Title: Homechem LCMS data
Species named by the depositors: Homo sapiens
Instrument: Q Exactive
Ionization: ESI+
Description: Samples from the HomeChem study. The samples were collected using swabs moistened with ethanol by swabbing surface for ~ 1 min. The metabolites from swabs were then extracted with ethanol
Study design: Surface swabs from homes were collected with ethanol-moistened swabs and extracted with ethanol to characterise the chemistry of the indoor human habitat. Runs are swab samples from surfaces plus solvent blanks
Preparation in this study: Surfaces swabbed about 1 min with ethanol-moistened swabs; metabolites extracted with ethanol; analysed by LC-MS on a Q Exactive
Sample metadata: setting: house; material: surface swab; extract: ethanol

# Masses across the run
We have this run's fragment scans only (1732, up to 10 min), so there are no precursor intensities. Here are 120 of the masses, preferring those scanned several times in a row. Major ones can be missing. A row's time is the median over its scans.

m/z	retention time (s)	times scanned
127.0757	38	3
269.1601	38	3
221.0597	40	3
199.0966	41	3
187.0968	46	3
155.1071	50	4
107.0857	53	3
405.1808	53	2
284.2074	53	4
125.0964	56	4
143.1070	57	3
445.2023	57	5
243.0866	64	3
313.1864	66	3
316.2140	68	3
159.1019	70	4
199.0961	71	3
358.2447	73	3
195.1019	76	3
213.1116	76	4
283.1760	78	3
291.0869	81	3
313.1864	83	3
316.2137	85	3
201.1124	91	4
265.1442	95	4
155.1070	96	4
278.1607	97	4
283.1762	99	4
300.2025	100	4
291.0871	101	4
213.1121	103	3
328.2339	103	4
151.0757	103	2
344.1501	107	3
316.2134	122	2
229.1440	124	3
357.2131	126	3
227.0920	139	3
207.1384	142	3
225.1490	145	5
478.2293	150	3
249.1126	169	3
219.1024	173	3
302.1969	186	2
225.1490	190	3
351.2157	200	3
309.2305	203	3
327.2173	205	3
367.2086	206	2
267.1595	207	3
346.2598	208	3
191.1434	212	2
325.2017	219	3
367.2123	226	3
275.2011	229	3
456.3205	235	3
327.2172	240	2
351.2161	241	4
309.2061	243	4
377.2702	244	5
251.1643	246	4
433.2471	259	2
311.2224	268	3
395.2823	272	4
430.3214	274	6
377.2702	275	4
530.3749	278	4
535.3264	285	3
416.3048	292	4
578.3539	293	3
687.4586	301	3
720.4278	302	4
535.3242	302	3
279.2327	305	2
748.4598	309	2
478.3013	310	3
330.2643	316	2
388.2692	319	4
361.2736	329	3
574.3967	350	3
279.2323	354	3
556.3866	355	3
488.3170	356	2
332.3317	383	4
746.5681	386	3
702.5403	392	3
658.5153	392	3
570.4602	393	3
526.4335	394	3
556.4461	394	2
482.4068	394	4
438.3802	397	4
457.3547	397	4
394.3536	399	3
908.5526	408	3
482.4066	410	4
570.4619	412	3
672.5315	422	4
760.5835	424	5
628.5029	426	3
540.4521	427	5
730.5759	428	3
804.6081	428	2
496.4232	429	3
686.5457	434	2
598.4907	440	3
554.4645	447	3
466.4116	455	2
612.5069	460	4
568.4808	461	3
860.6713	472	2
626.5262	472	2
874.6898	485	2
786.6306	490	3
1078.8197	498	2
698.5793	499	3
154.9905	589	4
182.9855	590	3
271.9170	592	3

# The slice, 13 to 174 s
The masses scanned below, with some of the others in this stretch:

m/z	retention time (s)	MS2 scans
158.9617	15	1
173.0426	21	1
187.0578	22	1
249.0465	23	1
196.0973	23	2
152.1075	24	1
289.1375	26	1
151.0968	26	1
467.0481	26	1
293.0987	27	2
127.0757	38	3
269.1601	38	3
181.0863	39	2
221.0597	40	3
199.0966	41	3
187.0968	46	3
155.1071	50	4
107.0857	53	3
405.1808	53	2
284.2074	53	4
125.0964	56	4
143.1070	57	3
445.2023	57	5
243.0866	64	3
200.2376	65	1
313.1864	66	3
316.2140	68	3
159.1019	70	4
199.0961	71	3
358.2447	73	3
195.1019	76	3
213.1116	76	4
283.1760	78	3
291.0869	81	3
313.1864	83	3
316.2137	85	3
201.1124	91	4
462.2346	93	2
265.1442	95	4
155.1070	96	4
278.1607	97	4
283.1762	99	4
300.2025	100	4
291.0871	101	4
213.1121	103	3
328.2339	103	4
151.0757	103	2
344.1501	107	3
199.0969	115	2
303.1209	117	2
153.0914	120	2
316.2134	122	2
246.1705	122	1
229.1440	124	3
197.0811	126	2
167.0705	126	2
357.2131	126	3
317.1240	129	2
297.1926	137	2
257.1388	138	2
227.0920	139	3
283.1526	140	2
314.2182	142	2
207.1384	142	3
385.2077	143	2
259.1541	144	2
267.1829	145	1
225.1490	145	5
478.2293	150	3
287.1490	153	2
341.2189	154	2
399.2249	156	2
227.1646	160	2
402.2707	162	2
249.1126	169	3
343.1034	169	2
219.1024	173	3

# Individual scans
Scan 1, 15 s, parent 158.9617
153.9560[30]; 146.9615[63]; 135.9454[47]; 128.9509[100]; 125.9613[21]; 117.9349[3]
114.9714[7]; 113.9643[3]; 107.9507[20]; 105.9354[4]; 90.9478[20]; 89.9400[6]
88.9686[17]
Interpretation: Reads as salt cluster ion. (p = 0.80)

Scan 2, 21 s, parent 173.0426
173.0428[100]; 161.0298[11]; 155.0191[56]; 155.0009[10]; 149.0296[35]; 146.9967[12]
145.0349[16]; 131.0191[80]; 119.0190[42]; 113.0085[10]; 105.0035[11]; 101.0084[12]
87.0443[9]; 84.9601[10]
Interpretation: Small ions: 87.0443 C4H7O2+.

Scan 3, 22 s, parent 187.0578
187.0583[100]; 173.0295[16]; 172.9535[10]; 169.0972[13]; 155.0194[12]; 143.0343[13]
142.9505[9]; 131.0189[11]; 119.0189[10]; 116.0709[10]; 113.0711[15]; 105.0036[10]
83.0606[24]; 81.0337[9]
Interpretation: Ion formula probably C6H12NaO5+. Another ion of the same compound would help confirm this.

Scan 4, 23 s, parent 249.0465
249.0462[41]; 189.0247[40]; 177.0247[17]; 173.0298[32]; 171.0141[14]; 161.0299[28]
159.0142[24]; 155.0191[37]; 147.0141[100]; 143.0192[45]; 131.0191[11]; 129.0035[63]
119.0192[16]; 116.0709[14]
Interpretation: Neutral losses: C2H4O2 to 189.0247.

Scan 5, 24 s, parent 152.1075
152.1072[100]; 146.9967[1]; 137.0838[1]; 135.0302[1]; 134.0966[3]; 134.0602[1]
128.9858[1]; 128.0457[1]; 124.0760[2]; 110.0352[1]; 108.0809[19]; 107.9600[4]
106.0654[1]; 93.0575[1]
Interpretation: C9H14NO+; most likely C9H13NO as [M+H]+. No structure assigned. (p = 0.86).
Annotated peaks: 152.1072 = precursor; 134.0966 = C9H12N+ (loss of H2O); 124.0760 = C7H10NO+ (loss of C2H4); 108.0809 = C7H10N+ (loss of C2H4O); 106.0654 = C7H8N+ (loss of C2H6O)

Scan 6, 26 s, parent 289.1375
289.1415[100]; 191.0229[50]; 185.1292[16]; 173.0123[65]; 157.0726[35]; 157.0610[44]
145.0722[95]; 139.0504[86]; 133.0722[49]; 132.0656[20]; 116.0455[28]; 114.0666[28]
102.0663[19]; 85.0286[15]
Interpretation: The ion at 145.0722 would be the monomer if this is a proton-bound dimer. Small ions: 132.0656 C5H10NO3+, 102.0663 C3H8N3O+, 85.0286 C4H5O2+.

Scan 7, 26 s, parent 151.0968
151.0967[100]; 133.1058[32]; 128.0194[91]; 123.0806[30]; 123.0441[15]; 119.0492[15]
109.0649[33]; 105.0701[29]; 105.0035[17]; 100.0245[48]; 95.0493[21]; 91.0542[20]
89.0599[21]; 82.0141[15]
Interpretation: Ion formula probably C6H15O4+. Much of the strong signal is not assigned to this ion.

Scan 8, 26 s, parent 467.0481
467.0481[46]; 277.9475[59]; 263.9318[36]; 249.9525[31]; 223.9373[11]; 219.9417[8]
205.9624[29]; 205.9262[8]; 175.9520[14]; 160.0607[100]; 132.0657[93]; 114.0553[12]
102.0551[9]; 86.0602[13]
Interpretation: Small ions: 132.0657 C5H10NO3+, 114.0553 C5H8NO2+, 102.0551 C4H8NO2+, 86.0602 C4H8NO+.

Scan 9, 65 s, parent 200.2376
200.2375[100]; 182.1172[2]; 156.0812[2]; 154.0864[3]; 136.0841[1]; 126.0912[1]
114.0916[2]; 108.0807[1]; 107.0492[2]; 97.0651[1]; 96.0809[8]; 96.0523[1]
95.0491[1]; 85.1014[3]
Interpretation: Ion formula probably C13H30N+.

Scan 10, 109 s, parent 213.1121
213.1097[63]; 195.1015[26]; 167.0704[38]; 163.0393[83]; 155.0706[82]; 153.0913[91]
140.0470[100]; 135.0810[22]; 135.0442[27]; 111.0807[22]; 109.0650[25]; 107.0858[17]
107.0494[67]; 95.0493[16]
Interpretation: Neutral losses: H2O to 195.1015, C2H6O to 167.0704, C2H4O2 to 153.0913. Small ions: 155.0706 C8H11O3+, 135.0810 C9H11O+, 111.0807 C7H11O+, 109.0650 C7H9O+, 107.0858 C8H11+, 107.0494 C7H7O+, 95.0493 C6H7O+.

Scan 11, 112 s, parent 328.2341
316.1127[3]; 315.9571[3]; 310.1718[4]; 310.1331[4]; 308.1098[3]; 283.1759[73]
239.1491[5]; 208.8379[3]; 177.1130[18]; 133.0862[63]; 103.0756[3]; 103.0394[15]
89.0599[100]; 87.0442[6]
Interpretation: [M+NH4]+ of C14H30O7; best candidate, uncertain: CCOCCOCCOCCOCCOCCOCCO. (p = 0.62). Class: Organooxygen compounds.
Possible structures for C14H30O7 [M+NH4]+ (probability): 0.62 CCOCCOCCOCCOCCOCCOCCO; 0.38 something else
Annotated peaks: 283.1759 = C12H27O7+ (loss of C2H7N); 239.1491 = C10H23O6+ (loss of C4H11NO); 177.1130 = C8H17O4+; 133.0862 = C6H13O3+; 103.0394 = C4H7O3+; 89.0599 = C4H9O2+; 87.0442 = C4H7O2+

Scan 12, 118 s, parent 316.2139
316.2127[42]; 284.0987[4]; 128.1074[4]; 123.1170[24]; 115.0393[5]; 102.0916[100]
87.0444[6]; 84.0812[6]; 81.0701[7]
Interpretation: C16H30NO5+; most likely C16H29NO5 as [M+H]+. No structure assigned. (p = 0.90). Class: Fatty Acyls.
Possible structures for C16H29NO5 [M+H]+ (probability): 0.11 COC(=O)CCC(=O)OCCN1C(C)(C)CC(O)CC1(C)C; 0.03 CC1(C)CC(OC(=O)CCCC(=O)O)CC(C)(C)N1CCO (in silico); 0.03 COC(=O)CCC(=O)OC1CC(C)(C)N(CCO)C(C)(C)C1 (in silico); 0.83 something else
Annotated peaks: 316.2127 = precursor; 128.1074 = C7H14NO+; 123.1170 = C9H15+; 115.0393 = C5H7O3+; 102.0916 = C5H12NO+; 87.0444 = C4H7O2+; 84.0812 = C5H10N+; 81.0701 = C6H9+

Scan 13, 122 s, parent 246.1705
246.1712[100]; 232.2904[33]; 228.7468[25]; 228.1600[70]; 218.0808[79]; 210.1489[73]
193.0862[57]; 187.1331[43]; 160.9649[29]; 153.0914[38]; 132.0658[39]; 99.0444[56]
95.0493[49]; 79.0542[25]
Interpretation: Ion formula probably C12H24NO4+. (p = 0.82).
Annotated peaks: 246.1712 = precursor; 228.1600 = C12H22NO3+ (loss of H2O); 210.1489 = C12H20NO2+ (loss of 2 H2O); 187.1331 = C10H19O3+ (loss of C2H5NO); 153.0914 = C9H13O2+; 132.0658 = C5H10NO3+; 99.0444 = C5H7O2+; 95.0493 = C6H7O+; 79.0542 = C6H7+

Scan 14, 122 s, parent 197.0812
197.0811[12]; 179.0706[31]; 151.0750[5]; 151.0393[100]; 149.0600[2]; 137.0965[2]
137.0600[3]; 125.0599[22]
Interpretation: [M+H]+ of C10H12O4; best candidate, uncertain: beta-Hydroxypropiovanillone, COc1cc(C(=O)CCO)ccc1O. (p = 0.59). Class: Organooxygen compounds.
Possible structures for C10H12O4 [M+H]+ (probability): 0.59 beta-Hydroxypropiovanillone, COc1cc(C(=O)CCO)ccc1O; 0.03 3-hydroxy-1-(3-hydroxy-4-methoxyphenyl)propan-1-one, COc1ccc(C(=O)CCO)cc1O; 0.38 something else
Annotated peaks: 197.0811 = precursor; 179.0706 = C10H11O3+ (loss of H2O); 151.0750 = C9H11O2+ (loss of CH2O2); 151.0393 = C8H7O3+ (loss of C2H6O); 125.0599 = C7H9O2+ (loss of C3H4O2)

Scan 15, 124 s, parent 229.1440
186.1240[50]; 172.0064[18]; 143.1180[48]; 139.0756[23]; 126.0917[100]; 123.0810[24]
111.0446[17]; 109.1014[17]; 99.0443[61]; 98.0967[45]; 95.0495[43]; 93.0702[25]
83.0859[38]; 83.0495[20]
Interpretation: C12H21O4+; most likely C12H20O4 as [M+H]+. No structure assigned. This scan alone may not settle the call. (p = 0.88).
Annotated peaks: 139.0756 = C8H11O2+ (loss of C4H10O2); 123.0810 = C8H11O+; 111.0446 = C6H7O2+; 109.1014 = C8H13+; 99.0443 = C5H7O2+; 95.0495 = C6H7O+; 93.0702 = C7H9+; 83.0859 = C6H11+; 83.0495 = C5H7O+

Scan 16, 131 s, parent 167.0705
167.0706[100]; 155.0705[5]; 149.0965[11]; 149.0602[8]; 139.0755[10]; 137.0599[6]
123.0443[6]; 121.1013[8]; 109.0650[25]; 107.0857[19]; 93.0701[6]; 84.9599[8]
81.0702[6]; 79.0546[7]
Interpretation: C9H11O3+; most likely C9H10O3 as [M+H]+. No structure assigned. (p = 0.84).
Annotated peaks: 167.0706 = precursor; 149.0602 = C9H9O2+ (loss of H2O); 139.0755 = C8H11O2+ (loss of CO); 137.0599 = C8H9O2+ (loss of CH2O); 123.0443 = C7H7O2+ (loss of C2H4O); 109.0650 = C7H9O+ (loss of C2H2O2); 93.0701 = C7H9+ (loss of C2H2O3); 81.0702 = C6H9+ (loss of C3H2O3); 79.0546 = C6H7+ (loss of C3H4O3)

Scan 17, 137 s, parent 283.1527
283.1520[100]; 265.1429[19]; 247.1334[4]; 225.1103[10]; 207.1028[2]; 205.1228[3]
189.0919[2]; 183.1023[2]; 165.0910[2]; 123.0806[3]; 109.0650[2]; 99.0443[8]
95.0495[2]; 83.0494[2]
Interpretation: Ion formula probably C13H24NaO5+. This scan alone may not settle the call. (p = 0.88).
Annotated peaks: 283.1520 = precursor; 225.1103 = C10H18NaO4+ (loss of C3H6O); 205.1228 = C13H17O2+; 183.1023 = C10H15O3+; 165.0910 = C10H13O2+; 123.0806 = C8H11O+; 109.0650 = C7H9O+; 99.0443 = C5H7O2+; 95.0495 = C6H7O+; 83.0494 = C5H7O+

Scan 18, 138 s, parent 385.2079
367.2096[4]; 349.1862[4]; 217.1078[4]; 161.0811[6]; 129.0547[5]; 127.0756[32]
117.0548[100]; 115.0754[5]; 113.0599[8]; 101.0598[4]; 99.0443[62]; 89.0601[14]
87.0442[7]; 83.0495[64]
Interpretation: Ion formula probably C16H33O10+. (p = 0.52).
Annotated peaks: 349.1862 = C16H29O8+ (loss of 2 H2O); 161.0811 = C7H13O4+; 129.0547 = C6H9O3+; 127.0756 = C7H11O2+; 117.0548 = C5H9O3+; 115.0754 = C6H11O2+; 113.0599 = C6H9O2+; 99.0443 = C5H7O2+; 89.0601 = C4H9O2+; 87.0442 = C4H7O2+; 83.0495 = C5H7O+

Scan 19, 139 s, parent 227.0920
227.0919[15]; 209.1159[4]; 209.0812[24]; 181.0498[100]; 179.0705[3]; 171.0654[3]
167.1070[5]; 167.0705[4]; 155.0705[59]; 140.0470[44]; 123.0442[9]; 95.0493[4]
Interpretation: Tentatively COc1cc(C(=O)CCO)cc(OC)c1O or a related isomer (C11H14O5, [M+H]+). (p = 0.50). Class: Organooxygen compounds.
Possible structures for C11H14O5 [M+H]+ (probability): 0.40 COc1cc(C(=O)CCO)cc(OC)c1O; 0.60 something else
Annotated peaks: 227.0919 = precursor; 209.0812 = C11H13O4+ (loss of H2O); 181.0498 = C9H9O4+ (loss of C2H6O); 167.0705 = C9H11O3+ (loss of C2H4O2); 155.0705 = C8H11O3+ (loss of C3H4O2); 140.0470 = C7H8O3+•; 123.0442 = C7H7O2+

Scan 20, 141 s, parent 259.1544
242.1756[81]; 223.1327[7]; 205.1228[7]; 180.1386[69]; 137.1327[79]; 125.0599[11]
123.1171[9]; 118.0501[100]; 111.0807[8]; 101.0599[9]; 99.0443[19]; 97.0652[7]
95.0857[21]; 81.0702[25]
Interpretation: The ion is C13H23O5+. This scan alone may not settle the call.

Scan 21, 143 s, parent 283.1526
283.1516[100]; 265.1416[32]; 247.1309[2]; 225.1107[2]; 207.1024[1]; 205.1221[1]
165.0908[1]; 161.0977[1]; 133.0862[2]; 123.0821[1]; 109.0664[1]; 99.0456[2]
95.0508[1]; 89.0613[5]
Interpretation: C13H24NaO5+; most likely C13H24O5 as [M+Na]+. No structure assigned. (p = 0.78).
Annotated peaks: 283.1516 = precursor; 265.1416 = C13H22NaO4+ (loss of H2O); 225.1107 = C10H18NaO4+ (loss of C3H6O); 133.0862 = C6H13O3+

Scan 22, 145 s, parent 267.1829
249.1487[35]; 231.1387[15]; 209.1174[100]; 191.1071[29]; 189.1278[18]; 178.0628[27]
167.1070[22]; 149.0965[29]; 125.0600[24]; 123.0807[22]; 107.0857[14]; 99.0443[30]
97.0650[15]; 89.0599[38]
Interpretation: Small ions: 107.0857 C8H11+, 89.0599 C4H9O2+. Possible markers: 89.0599 (polyethylene glycol unit).

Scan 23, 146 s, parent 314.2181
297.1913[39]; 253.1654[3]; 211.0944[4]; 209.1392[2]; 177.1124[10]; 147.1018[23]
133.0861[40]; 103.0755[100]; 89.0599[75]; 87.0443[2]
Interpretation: Likely hexaethylene glycol monomethyl ether, COCCOCCOCCOCCOCCOCCO (C13H28O7, [M+NH4]+). (p = 0.80). Class: Organooxygen compounds.
Possible structures for C13H28O7 [M+NH4]+ (probability): 0.80 hexaethylene glycol monomethyl ether, COCCOCCOCCOCCOCCOCCO; 0.20 something else
Annotated peaks: 297.1913 = C13H29O7+ (loss of NH3); 147.1018 = C7H15O3+; 133.0861 = C6H13O3+; 103.0755 = C5H11O2+; 89.0599 = C4H9O2+

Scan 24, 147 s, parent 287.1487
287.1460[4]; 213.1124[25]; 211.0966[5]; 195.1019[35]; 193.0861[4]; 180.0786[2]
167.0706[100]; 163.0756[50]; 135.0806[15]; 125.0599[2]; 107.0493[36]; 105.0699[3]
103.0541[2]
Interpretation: [M+H]+ of C14H22O6; best candidate, uncertain: COc1cc(CCCO)cc(OC)c1OC(CO)CO. (p = 0.68). Class: Benzene and substituted derivatives.
Possible structures for C14H22O6 [M+H]+ (probability): 0.68 COc1cc(CCCO)cc(OC)c1OC(CO)CO; 0.32 something else
Annotated peaks: 287.1460 = precursor; 213.1124 = C11H17O4+ (loss of C3H6O2); 211.0966 = C11H15O4+ (loss of C3H8O2); 195.1019 = C11H15O3+ (loss of C3H8O3); 193.0861 = C11H13O3+; 167.0706 = C9H11O3+; 135.0806 = C9H11O+; 107.0493 = C7H7O+

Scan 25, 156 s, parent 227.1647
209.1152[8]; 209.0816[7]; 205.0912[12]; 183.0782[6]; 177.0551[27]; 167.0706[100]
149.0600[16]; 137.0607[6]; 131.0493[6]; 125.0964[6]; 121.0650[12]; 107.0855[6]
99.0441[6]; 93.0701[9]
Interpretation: The ion is C13H23O3+. This scan alone may not settle the call. Much of the strong signal is not assigned to this ion.

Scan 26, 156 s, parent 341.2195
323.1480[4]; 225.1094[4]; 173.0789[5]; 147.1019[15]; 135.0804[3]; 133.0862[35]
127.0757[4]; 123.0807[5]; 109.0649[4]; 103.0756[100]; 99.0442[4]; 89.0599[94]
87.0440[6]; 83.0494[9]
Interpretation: Ion formula probably C15H33O8+. This scan alone may not settle the call. (p = 0.70).
Possible structures for C15H32O8 [M+H]+ (probability): 0.42 COCCOCCOCCOCCOCCOCCOCCO; 0.58 something else
Annotated peaks: 147.1019 = C7H15O3+; 133.0862 = C6H13O3+; 127.0757 = C7H11O2+; 123.0807 = C8H11O+; 103.0756 = C5H11O2+; 89.0599 = C4H9O2+; 87.0440 = C4H7O2+; 83.0494 = C5H7O+

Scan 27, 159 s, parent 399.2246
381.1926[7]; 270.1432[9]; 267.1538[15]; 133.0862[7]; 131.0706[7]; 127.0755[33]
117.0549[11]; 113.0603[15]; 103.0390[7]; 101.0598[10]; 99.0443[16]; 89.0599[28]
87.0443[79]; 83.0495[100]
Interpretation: Candidate ion formulas, none certain: C18H31N4O6+ 0.13. Small ions: 133.0862 C6H13O3+, 131.0706 C6H11O3+, 127.0755 C7H11O2+, 117.0549 C5H9O3+, 113.0603 C6H9O2+, 103.0390 C4H7O3+, 101.0598 C5H9O2+, 99.0443 C5H7O2+, 89.0599 C4H9O2+, 87.0443 C4H7O2+, 83.0495 C5H7O+. Possible markers: 89.0599 (polyethylene glycol unit).

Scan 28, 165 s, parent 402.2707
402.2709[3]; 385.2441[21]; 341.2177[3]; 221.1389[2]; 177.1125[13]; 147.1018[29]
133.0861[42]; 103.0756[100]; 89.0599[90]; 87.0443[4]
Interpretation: Likely COCCOCCOCCOCCOCCOCCOCCOCCO (C17H36O9, [M+NH4]+). (p = 0.77). Class: Organooxygen compounds.
Possible structures for C17H36O9 [M+NH4]+ (probability): 0.77 COCCOCCOCCOCCOCCOCCOCCOCCO; 0.23 something else
Annotated peaks: 402.2709 = precursor; 385.2441 = C17H37O9+ (loss of NH3); 177.1125 = C8H17O4+; 147.1018 = C7H15O3+; 133.0861 = C6H13O3+; 103.0756 = C5H11O2+; 89.0599 = C4H9O2+

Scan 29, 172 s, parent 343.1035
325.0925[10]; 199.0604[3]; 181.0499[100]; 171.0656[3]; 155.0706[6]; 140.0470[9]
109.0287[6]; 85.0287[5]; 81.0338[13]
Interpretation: Tentatively COc1cc(C(=O)OCC2OC(O)C(O)C(O)C2O)cc(OC)c1O or a related isomer (C15H20O10, [M+H-H2O]+). (p = 0.59). Class: Tannins.
Annotated peaks: 325.0925 = C15H17O8+ (loss of H2O); 181.0499 = C9H9O4+; 155.0706 = C8H11O3+; 109.0287 = C6H5O2+; 85.0287 = C4H5O2+; 81.0338 = C5H5O+

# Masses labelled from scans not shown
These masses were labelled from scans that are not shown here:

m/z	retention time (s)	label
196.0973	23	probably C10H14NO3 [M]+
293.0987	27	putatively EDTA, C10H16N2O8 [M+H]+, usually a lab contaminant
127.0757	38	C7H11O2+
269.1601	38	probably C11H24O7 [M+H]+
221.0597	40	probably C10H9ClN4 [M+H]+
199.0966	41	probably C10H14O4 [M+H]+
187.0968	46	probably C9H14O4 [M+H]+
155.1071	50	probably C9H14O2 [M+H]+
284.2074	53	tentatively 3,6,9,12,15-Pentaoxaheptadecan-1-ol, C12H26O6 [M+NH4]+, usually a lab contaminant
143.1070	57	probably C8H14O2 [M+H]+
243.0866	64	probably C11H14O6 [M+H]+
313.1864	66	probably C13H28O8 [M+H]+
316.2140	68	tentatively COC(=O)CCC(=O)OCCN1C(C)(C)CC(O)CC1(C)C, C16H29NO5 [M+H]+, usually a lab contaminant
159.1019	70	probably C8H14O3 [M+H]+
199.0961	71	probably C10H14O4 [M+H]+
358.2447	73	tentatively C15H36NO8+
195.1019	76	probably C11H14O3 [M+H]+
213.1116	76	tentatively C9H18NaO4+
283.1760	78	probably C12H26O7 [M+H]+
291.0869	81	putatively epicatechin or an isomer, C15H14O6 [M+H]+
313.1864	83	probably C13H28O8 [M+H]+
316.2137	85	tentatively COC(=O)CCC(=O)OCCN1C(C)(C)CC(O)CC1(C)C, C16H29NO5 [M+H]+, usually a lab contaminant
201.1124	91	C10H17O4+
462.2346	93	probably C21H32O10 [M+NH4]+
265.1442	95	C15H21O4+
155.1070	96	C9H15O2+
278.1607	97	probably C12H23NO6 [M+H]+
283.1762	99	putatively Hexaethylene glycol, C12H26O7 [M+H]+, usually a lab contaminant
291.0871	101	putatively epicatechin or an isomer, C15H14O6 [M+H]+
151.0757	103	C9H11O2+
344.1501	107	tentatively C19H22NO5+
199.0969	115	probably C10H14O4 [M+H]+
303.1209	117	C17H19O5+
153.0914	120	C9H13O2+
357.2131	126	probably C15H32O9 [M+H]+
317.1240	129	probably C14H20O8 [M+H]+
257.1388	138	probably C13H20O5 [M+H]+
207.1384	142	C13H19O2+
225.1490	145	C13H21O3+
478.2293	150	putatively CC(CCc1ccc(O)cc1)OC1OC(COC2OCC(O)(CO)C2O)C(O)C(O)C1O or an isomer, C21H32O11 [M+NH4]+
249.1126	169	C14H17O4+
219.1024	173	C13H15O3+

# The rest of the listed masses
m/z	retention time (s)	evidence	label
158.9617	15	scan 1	probably a salt cluster ion
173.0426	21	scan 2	unknown
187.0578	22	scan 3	tentatively C6H12NaO5+
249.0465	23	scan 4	unknown
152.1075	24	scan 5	probably C9H13NO [M+H]+
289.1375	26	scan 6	unknown
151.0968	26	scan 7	tentatively C6H15O4+ (the spectrum may be mixed)
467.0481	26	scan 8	unknown
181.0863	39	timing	probably [M+H-H2O]+ of the molecule that gives 199.0966 (C10H14O4)
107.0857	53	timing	probably [M+H-2H2O]+ of the molecule that gives 143.1070 (C8H14O2)
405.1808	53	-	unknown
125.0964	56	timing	probably [M+H-H2O]+ of the molecule that gives 143.1070 (C8H14O2)
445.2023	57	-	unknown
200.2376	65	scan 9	tentatively C13H30N+
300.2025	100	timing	probably [M+NH4]+ of the molecule that gives 283.1762 (putatively Hexaethylene glycol), usually a lab contaminant
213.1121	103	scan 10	unknown
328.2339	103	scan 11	tentatively CCOCCOCCOCCOCCOCCOCCO, C14H30O7 [M+NH4]+, usually a lab contaminant
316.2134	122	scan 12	probably C16H29NO5 [M+H]+
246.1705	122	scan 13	tentatively C12H24NO4+
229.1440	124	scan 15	probably C12H20O4 [M+H]+
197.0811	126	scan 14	tentatively beta-Hydroxypropiovanillone, C10H12O4 [M+H]+
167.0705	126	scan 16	probably C9H10O3 [M+H]+
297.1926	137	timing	probably [M+H]+ of the molecule that gives 314.2182 (likely hexaethylene glycol monomethyl ether), usually a lab contaminant
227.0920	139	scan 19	tentatively COc1cc(C(=O)CCO)cc(OC)c1O or an isomer, C11H14O5 [M+H]+
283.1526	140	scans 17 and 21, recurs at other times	probably C13H24O5 [M+Na]+ (perhaps background, or a peak's tail)
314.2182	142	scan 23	likely hexaethylene glycol monomethyl ether, C13H28O7 [M+NH4]+, usually a lab contaminant
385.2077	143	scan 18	tentatively C16H33O10+
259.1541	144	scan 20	probably C13H23O5+
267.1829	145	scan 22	unknown
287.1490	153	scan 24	tentatively COc1cc(CCCO)cc(OC)c1OC(CO)CO, C14H22O6 [M+H]+
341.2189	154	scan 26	tentatively C15H33O8+, in a PEG-type series, so probably a contaminant
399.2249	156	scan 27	unknown
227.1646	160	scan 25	probably C13H23O3+ (the spectrum may be mixed)
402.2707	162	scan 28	likely COCCOCCOCCOCCOCCOCCOCCOCCO, C17H36O9 [M+NH4]+, usually a lab contaminant
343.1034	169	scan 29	tentatively COc1cc(C(=O)OCC2OC(O)C(O)C(O)C2O)cc(OC)c1O or an isomer, C15H20O10 [M+H-H2O]+

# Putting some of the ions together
- At 41 s, 2 masses probably come from one molecule, C10H14O4: 199.0966 [M+H]+ and 181.0863 [M+H-H2O]+.
- At 57 s, 3 masses probably come from one molecule, C8H14O2: 143.1070 [M+H]+, 125.0964 [M+H-H2O]+ and 107.0857 [M+H-2H2O]+.
- At 99 s, 2 masses probably come from one molecule, putatively Hexaethylene glycol (C12H26O7), usually a lab contaminant: 283.1762 [M+H]+ and 300.2025 [M+NH4]+.
- At 142 s, 2 masses probably come from one molecule, likely hexaethylene glycol monomethyl ether (C13H28O7), usually a lab contaminant: 314.2182 [M+NH4]+ and 297.1926 [M+H]+.